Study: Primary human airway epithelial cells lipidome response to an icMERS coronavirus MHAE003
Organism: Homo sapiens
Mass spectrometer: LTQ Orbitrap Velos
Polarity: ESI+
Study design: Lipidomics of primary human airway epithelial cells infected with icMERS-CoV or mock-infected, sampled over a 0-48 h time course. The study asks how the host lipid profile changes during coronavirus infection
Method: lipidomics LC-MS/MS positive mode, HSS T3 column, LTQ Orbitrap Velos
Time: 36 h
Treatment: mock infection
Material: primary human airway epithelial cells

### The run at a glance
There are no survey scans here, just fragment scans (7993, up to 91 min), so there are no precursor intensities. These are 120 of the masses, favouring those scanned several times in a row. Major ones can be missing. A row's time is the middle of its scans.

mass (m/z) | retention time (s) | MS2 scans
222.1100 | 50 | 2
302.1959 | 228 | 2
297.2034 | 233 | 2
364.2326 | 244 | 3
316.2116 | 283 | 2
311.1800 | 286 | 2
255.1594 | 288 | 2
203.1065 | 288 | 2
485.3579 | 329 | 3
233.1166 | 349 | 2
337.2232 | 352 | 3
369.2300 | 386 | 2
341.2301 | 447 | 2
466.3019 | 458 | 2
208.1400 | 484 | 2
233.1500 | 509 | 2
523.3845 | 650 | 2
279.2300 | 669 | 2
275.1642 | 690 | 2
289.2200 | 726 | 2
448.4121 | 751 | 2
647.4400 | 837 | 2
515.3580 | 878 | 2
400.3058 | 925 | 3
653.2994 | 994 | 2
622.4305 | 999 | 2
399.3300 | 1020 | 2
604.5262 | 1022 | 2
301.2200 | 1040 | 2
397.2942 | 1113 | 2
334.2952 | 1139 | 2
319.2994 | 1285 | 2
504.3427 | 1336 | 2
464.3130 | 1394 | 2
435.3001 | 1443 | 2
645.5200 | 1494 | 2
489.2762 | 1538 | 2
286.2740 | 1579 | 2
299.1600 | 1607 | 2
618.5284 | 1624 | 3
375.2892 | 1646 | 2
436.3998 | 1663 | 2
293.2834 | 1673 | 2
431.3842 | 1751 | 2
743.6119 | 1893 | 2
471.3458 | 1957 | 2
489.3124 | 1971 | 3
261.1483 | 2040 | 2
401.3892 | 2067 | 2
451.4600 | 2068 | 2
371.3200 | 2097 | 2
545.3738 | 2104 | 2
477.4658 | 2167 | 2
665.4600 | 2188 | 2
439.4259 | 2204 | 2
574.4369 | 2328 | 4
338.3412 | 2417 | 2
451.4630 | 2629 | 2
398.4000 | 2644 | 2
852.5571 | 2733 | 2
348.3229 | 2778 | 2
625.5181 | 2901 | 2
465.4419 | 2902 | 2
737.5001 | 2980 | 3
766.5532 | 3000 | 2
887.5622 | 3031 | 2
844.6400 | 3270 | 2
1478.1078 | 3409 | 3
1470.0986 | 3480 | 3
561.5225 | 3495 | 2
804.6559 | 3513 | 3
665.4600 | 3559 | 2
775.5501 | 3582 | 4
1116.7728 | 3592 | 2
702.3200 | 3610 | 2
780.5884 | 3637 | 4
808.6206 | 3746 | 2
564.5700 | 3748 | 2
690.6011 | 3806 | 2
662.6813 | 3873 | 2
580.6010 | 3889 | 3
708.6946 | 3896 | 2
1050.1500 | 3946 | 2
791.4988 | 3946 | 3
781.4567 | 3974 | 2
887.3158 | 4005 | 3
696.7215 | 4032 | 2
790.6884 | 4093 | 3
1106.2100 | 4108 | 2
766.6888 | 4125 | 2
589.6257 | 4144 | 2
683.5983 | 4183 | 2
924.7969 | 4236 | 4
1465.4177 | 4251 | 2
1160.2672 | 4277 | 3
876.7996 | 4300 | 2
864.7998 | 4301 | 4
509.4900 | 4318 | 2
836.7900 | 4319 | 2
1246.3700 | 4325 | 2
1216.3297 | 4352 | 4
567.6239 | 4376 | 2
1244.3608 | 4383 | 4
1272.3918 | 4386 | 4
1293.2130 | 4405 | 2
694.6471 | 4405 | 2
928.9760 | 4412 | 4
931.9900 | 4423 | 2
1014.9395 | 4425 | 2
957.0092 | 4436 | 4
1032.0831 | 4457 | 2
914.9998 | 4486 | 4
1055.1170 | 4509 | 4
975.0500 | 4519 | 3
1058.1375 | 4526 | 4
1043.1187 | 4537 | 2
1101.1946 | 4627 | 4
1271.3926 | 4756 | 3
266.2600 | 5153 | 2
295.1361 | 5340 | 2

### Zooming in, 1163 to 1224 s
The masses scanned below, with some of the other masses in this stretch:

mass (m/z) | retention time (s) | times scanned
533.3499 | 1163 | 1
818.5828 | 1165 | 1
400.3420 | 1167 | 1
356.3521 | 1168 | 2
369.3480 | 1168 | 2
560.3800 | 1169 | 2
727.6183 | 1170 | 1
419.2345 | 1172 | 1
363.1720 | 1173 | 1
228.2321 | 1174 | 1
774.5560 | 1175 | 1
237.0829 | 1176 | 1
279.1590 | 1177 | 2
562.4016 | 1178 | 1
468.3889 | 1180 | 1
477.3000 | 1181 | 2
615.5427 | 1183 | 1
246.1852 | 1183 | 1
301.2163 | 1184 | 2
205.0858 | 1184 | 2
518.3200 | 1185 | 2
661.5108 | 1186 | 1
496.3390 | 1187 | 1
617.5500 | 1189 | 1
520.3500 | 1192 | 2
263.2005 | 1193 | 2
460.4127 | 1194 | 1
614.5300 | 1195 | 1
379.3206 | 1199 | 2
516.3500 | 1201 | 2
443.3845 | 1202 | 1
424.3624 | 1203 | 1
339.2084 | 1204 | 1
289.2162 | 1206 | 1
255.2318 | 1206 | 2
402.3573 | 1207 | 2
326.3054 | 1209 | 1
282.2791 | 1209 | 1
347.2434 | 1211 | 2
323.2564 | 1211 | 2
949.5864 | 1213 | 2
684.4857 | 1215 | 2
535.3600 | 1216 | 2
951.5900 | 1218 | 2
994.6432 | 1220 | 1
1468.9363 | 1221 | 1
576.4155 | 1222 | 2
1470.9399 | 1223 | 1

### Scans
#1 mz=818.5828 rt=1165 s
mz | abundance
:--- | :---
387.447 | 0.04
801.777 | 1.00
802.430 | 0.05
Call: Composition C40H84NO15+; not identified further. A better scan would help confirm this. Much of the strong signal is not assigned to this ion.

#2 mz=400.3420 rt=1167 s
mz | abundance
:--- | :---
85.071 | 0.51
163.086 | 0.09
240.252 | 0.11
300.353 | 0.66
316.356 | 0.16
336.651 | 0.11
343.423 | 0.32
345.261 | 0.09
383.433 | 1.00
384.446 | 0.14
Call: Best ion formula, uncertain: C23H46NO4+. Much of the strong signal is not assigned to this ion.

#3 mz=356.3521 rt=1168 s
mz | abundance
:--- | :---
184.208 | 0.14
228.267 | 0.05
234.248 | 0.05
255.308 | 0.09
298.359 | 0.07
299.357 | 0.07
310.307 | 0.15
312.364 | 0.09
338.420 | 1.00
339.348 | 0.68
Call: Best ion formula, uncertain: C22H46NO2+. Much of the strong signal is not assigned to this ion.

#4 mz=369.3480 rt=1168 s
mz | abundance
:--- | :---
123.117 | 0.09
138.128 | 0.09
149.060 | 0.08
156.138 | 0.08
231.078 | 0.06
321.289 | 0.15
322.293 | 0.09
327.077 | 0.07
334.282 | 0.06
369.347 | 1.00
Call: Ranked ion formulas (unconfirmed): C22H45N2O2+ 0.63. The first would be C22H44N2O2 as [M+H]+. Assuming C22H45N2O2+: fragments: 321.289 C20H37N2O+, 156.138 C9H18NO+, 138.128 C9H16N+, 123.117 C9H15+.

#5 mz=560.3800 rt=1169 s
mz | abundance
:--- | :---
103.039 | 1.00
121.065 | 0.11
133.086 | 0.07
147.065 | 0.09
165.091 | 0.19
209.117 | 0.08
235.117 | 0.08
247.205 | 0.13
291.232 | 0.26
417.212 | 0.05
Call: Tentatively CCCCCCCCCc1ccc(OCCOCCOCCOCCOCCOCCOCC(=O)O)cc1 or a related isomer (C29H50O9, [M+NH4]+). Confidence 0.50.
Candidates for C29H50O9 [M+NH4]+, with the chance of each:
- CCCCCCCCCc1ccc(OCCOCCOCCOCCOCCOCCOCC(=O)O)cc1, p=20%
- CCC(C)CCC(CC)c1ccc(OCCOCCOCCOCCOCCOCCOCC(=O)O)cc1, p=6%
- none of these, p=74%
Annotated peaks:
- m/z 417.212 C20H33O9+ (C9H21N lost)
- m/z 291.232 C19H31O2+
- m/z 247.205 C17H27O+
- m/z 235.117 C10H19O6+
- m/z 209.117 C12H17O3+
- m/z 165.091 C10H13O2+
- m/z 147.065 C6H11O4+
- m/z 133.086 C6H13O3+
- m/z 121.065 C8H9O+
- m/z 103.039 C4H7O3+

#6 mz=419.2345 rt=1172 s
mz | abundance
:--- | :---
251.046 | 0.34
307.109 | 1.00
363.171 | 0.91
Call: Tentatively CC(C)(C)c1ccc(OP(=O)(O)Oc2ccccc2C(C)(C)C)c(C(C)(C)C)c1 or a related isomer (C24H35O4P, [M+H]+). Confidence 0.50. Likely class: Organic phosphoric acids and derivatives.
Candidates for C24H35O4P [M+H]+, with the chance of each:
- CC(C)(C)c1ccc(OP(=O)(O)Oc2ccccc2C(C)(C)C)c(C(C)(C)C)c1, p=11%
- CC(C)(C)c1ccc(OP(=O)(O)Oc2ccc(C(C)(C)C)cc2C(C)(C)C)cc1 (in silico), p=5%
- none of these, p=84%
Annotated peaks:
- m/z 363.171 C20H28O4P+ (C4H8 lost)
- m/z 307.109 C16H20O4P+ (C8H16 lost)
- m/z 251.046 C12H12O4P+ (C12H24 lost)

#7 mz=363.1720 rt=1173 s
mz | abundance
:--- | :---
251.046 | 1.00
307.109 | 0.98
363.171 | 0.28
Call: Ion C20H28O4P+, likely [M+H]+ of C20H27O4P; structure open. Confidence 0.72. Likely class: Organic phosphoric acids and derivatives.
Candidates for C20H27O4P [M+H]+, with the chance of each:
- bis(4-tert-butylphenyl) hydrogen phosphate, CC(C)(C)c1ccc(OP(=O)(O)Oc2ccc(C(C)(C)C)cc2)cc1, p=28%
- bis(2-tert-butylphenyl) hydrogen phosphate, CC(C)(C)c1ccccc1OP(=O)(O)Oc1ccccc1C(C)(C)C, p=8%
- none of these, p=64%
Annotated peaks:
- m/z 363.171 precursor
- m/z 307.109 C16H20O4P+ (C4H8 lost)
- m/z 251.046 C12H12O4P+ (C8H16 lost)

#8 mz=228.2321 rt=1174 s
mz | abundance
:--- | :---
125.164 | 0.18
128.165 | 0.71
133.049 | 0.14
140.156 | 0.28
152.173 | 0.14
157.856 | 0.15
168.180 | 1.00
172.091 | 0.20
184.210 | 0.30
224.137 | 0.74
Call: Best ion formula, uncertain: C14H30NO+. A better scan would help confirm this. Much of the strong signal is not assigned to this ion.

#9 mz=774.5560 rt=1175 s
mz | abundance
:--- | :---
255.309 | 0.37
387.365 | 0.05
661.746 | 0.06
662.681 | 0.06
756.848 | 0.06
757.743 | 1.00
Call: Composition C38H80NO14+; not identified further. A better scan would help confirm this. Much of the strong signal is not assigned to this ion.

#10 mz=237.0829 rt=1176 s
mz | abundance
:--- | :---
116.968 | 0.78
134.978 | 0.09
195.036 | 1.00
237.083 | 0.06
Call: Likely inorganic or metal-containing ion. Confidence 0.93.

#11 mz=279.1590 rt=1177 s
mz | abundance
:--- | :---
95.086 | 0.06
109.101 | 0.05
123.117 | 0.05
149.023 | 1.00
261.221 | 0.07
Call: Ion C16H23O4+, likely [M+H]+ of C16H22O4; structure open. Confidence 0.95. Likely class: Benzene and substituted derivatives.
Annotated peaks:
- m/z 149.023 C8H5O3+ (C8H18O lost)
- m/z 123.117 C9H15+ (C7H8O4 lost)
- m/z 109.101 C8H13+ (C8H10O4 lost)
- m/z 95.086 C7H11+ (C9H12O4 lost)

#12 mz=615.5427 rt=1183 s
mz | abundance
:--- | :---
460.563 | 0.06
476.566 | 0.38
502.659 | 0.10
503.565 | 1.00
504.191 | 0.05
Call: Likely inorganic or metal-containing ion. A better scan would help confirm this. Confidence 0.78.

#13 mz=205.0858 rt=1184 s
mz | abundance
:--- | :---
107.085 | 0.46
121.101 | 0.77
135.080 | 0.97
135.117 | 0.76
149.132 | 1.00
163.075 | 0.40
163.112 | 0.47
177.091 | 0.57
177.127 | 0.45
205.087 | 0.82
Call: Composition C12H13O3+; not identified further. Confidence 0.94.
Annotated peaks:
- m/z 205.087 precursor
- m/z 177.091 C11H13O2+ (CO lost)
- m/z 163.075 C10H11O2+ (C2H2O lost)
- m/z 135.080 C9H11O+ (C3H2O2 lost)
- m/z 121.101 C9H13+ (C3O3 lost)
- m/z 107.085 C8H11+ (C4H2O3 lost)

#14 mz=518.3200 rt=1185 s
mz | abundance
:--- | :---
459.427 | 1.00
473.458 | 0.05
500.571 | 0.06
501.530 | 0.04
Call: Composition C24H50NNaO7P+; not identified further. A better scan would help confirm this. Much of the strong signal is not assigned to this ion.

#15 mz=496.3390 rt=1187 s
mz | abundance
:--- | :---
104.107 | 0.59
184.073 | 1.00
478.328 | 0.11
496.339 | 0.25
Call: lysophosphatidylcholine; LPC 16:0; C24H50NO7P; [M+H]+.
Annotated peaks:
- m/z 496.339 precursor
- m/z 478.328 C24H49NO6P+ (H2O lost)
- m/z 184.073 C5H15NO4P+
- m/z 104.107 C5H14NO+

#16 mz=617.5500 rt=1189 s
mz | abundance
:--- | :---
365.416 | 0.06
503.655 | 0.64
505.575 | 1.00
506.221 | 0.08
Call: Likely inorganic or metal-containing ion. A better scan would help confirm this. Confidence 0.78.

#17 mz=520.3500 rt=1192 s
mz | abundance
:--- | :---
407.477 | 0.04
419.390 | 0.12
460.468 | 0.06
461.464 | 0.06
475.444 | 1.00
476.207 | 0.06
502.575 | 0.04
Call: Best ion formula, uncertain: C30H51NO4P+. A better scan would help confirm this. Much of the strong signal is not assigned to this ion.

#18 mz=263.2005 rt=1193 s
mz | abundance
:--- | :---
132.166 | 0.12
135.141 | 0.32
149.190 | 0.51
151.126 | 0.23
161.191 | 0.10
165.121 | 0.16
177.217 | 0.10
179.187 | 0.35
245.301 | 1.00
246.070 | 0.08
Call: Composition C17H27O2+; not identified further. A better scan would help confirm this. Much of the strong signal is not assigned to this ion.

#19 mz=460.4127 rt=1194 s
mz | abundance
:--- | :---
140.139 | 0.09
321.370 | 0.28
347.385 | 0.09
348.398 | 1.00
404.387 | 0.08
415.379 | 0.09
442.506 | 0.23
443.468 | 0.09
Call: Best ion formula, uncertain: C30H54NO2+. A better scan would help confirm this.

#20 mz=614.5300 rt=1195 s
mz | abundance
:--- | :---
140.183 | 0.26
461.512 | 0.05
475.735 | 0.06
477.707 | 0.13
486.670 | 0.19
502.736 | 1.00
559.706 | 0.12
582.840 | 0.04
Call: Likely inorganic or metal-containing ion. A better scan would help confirm this. Confidence 0.78.

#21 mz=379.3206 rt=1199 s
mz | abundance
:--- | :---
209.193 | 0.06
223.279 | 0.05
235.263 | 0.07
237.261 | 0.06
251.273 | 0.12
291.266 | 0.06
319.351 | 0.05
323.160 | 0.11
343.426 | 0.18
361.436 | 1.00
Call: Composition C24H43O3+; not identified further. A better scan would help confirm this. Much of the strong signal is not assigned to this ion.

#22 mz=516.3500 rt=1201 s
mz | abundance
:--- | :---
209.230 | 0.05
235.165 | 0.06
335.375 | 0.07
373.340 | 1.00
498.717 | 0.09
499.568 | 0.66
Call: Composition C27H50NO8+; not identified further. A better scan would help confirm this.

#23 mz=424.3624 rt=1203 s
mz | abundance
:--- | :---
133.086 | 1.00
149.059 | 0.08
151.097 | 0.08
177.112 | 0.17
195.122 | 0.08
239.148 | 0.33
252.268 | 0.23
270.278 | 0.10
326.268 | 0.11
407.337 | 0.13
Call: [M+NH4]+ of C22H46O6; probably Laureth-5, CCCCCCCCCCCCOCCOCCOCCOCCOCCO or a near isomer. Confidence 0.76.
Annotated peaks:
- m/z 407.337 C22H47O6+ (NH3 lost)
- m/z 326.268 C19H36NO3+
- m/z 239.148 C10H23O6+ (C12H27N lost)
- m/z 195.122 C8H19O5+
- m/z 151.097 C6H15O4+

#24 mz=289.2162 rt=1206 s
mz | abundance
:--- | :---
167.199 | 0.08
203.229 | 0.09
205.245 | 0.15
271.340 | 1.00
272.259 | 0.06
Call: Composition C19H29O2+; not identified further. A better scan would help confirm this. Much of the strong signal is not assigned to this ion.

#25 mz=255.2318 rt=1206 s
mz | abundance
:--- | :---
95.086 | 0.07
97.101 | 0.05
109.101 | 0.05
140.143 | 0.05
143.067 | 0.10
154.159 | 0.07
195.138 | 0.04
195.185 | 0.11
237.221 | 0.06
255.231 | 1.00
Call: Ion C16H31O2+, likely [M+H]+ of C16H30O2; structure open.

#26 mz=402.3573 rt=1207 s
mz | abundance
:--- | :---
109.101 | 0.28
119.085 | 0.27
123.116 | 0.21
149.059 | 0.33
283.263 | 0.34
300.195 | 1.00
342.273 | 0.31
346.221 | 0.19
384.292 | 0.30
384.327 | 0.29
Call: Best ion formula, uncertain: C23H48NO4+. A better scan would help confirm this.

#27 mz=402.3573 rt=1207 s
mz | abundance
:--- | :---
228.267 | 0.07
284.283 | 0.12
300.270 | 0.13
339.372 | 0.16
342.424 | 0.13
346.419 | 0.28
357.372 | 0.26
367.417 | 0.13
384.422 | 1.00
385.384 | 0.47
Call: Best ion formula, uncertain: C23H48NO4+. A better scan would help confirm this.

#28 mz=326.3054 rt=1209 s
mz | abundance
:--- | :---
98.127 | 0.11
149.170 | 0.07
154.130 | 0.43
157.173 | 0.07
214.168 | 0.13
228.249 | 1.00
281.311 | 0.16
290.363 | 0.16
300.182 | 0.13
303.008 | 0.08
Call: Best ion formula, uncertain: C20H40NO2+. Much of the strong signal is not assigned to this ion.

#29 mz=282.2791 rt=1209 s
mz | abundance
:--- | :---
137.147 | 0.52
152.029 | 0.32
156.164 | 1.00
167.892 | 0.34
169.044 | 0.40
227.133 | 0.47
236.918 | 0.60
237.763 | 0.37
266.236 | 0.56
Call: Best ion formula, uncertain: C18H36NO+. Much of the strong signal is not assigned to this ion.

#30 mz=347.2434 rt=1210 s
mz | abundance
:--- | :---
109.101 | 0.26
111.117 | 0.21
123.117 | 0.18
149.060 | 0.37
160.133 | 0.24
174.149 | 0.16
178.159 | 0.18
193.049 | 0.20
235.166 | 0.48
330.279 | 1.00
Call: Small ions: 123.117 C9H15+, 111.117 C8H15+, 109.101 C8H13+.

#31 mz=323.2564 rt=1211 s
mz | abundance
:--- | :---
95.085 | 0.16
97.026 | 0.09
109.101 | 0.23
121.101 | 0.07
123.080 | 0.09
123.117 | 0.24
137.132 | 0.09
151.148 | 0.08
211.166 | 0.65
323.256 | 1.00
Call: Small ions: 151.148 C11H19+, 137.132 C10H17+, 123.117 C9H15+, 121.101 C9H13+, 109.101 C8H13+, 95.085 C7H11+.

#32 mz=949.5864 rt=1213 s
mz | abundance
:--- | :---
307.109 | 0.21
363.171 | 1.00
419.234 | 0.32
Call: Best ion formula, uncertain: C56H87O8P2+. Confidence 0.68.

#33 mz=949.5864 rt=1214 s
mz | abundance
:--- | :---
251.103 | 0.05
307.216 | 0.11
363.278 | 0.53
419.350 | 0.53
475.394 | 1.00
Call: Best ion formula, uncertain: C56H87O8P2+. A better scan would help confirm this. Confidence 0.74.
Candidates for C28H43O4P [2M+H]+, with the chance of each:
- bis(2,4-ditert-butylphenyl) hydrogen phosphate, CC(C)(C)c1ccc(OP(=O)(O)Oc2ccc(C(C)(C)C)cc2C(C)(C)C)c(C(C)(C)C)c1, p=29%
- bis(2,6-ditert-butylphenyl) hydrogen phosphate, CC(C)(C)c1cccc(C(C)(C)C)c1OP(=O)(O)Oc1c(C(C)(C)C)cccc1C(C)(C)C, p=3%
- none of these, p=68%
Annotated peaks:
- m/z 419.350 C27H47O3+
- m/z 251.103 C10H20O5P+

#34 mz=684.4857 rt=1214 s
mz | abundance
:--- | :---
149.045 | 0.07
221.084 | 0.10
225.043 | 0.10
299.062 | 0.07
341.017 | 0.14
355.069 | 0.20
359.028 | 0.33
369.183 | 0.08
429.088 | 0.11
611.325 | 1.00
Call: Likely siloxane background ion. Confidence 0.95.

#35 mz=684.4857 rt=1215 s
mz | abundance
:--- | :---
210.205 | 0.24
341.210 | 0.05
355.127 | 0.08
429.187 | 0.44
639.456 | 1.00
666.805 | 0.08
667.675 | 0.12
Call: Likely siloxane background ion. A better scan would help confirm this. Confidence 0.93.

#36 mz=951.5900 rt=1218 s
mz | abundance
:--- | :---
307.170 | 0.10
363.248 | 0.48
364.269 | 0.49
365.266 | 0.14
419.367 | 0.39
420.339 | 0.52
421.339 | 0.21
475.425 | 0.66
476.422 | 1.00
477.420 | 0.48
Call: Best ion formula, uncertain: C56H87O8P2+. What was isolated is the M+2 isotope of that ion. Confidence 0.59.

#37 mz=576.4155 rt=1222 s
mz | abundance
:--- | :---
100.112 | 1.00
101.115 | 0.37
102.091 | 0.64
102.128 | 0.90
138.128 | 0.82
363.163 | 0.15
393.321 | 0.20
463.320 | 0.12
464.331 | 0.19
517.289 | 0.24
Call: Small ions: 138.128 C9H16N+, 102.128 C6H16N+, 100.112 C6H14N+.

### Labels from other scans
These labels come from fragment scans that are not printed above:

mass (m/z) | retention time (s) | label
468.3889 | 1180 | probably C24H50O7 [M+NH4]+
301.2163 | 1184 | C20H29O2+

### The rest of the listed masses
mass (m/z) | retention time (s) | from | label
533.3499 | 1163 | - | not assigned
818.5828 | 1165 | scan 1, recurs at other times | probably C40H84NO15+ (the spectrum may be mixed) (perhaps background, or a peak's tail)
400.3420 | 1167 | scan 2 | tentatively C23H46NO4+ (the spectrum may be mixed)
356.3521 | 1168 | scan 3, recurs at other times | tentatively C22H46NO2+ (the spectrum may be mixed) (perhaps background, or a peak's tail)
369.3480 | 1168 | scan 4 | not assigned
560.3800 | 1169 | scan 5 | tentatively CCCCCCCCCc1ccc(OCCOCCOCCOCCOCCOCCOCC(=O)O)cc1 or an isomer, C29H50O9 [M+NH4]+, usually a lab contaminant
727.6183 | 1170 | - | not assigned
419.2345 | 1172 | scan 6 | tentatively CC(C)(C)c1ccc(OP(=O)(O)Oc2ccccc2C(C)(C)C)c(C(C)(C)C)c1 or an isomer, C24H35O4P [M+H]+, usually a lab contaminant
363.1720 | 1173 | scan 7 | probably C20H27O4P [M+H]+
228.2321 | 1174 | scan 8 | tentatively C14H30NO+ (the spectrum may be mixed)
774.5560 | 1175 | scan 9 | probably C38H80NO14+ (the spectrum may be mixed)
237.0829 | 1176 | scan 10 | probably an inorganic or metal-containing ion
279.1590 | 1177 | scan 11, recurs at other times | probably C16H22O4 [M+H]+ (perhaps background, or a peak's tail)
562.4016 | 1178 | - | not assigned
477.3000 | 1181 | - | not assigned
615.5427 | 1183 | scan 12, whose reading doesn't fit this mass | not assigned
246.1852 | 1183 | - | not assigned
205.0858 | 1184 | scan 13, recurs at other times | C12H13O3+ (perhaps background, or a peak's tail)
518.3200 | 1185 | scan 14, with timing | probably [M+Na]+ of the molecule that gives 496.3390 (LPC 16:0)
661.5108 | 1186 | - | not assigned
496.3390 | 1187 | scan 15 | LPC 16:0, C24H50NO7P [M+H]+
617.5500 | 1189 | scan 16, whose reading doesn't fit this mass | not assigned
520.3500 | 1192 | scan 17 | tentatively C30H51NO4P+ (the spectrum may be mixed)
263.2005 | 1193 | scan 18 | probably C17H27O2+ (the spectrum may be mixed)
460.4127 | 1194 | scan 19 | tentatively C30H54NO2+
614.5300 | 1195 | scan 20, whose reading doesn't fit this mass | not assigned
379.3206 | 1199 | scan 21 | probably C24H43O3+ (the spectrum may be mixed)
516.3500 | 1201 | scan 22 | probably C27H50NO8+
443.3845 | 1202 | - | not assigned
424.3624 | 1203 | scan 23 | likely Laureth-5 or an isomer, C22H46O6 [M+NH4]+, usually a lab contaminant
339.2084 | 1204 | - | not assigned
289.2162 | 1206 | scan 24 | probably C19H29O2+ (the spectrum may be mixed)
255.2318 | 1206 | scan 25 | probably C16H30O2 [M+H]+
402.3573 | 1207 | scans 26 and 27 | tentatively C23H48NO4+
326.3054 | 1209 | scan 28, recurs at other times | tentatively C20H40NO2+ (the spectrum may be mixed) (perhaps background, or a peak's tail)
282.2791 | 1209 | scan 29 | tentatively C18H36NO+ (the spectrum may be mixed)
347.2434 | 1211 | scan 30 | not assigned
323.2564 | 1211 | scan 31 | not assigned
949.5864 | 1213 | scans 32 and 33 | tentatively C56H87O8P2+
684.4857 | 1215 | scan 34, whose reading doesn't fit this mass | not assigned
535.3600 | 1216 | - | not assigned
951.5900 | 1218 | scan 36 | perhaps an isotope peak of C56H87O8P2+
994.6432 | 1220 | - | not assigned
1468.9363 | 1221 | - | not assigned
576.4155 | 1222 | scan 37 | not assigned
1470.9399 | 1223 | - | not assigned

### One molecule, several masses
- At 1187 s, 2 masses probably come from one molecule, LPC 16:0 (C24H50NO7P): 496.3390 [M+H]+ and 518.3200 [M+Na]+.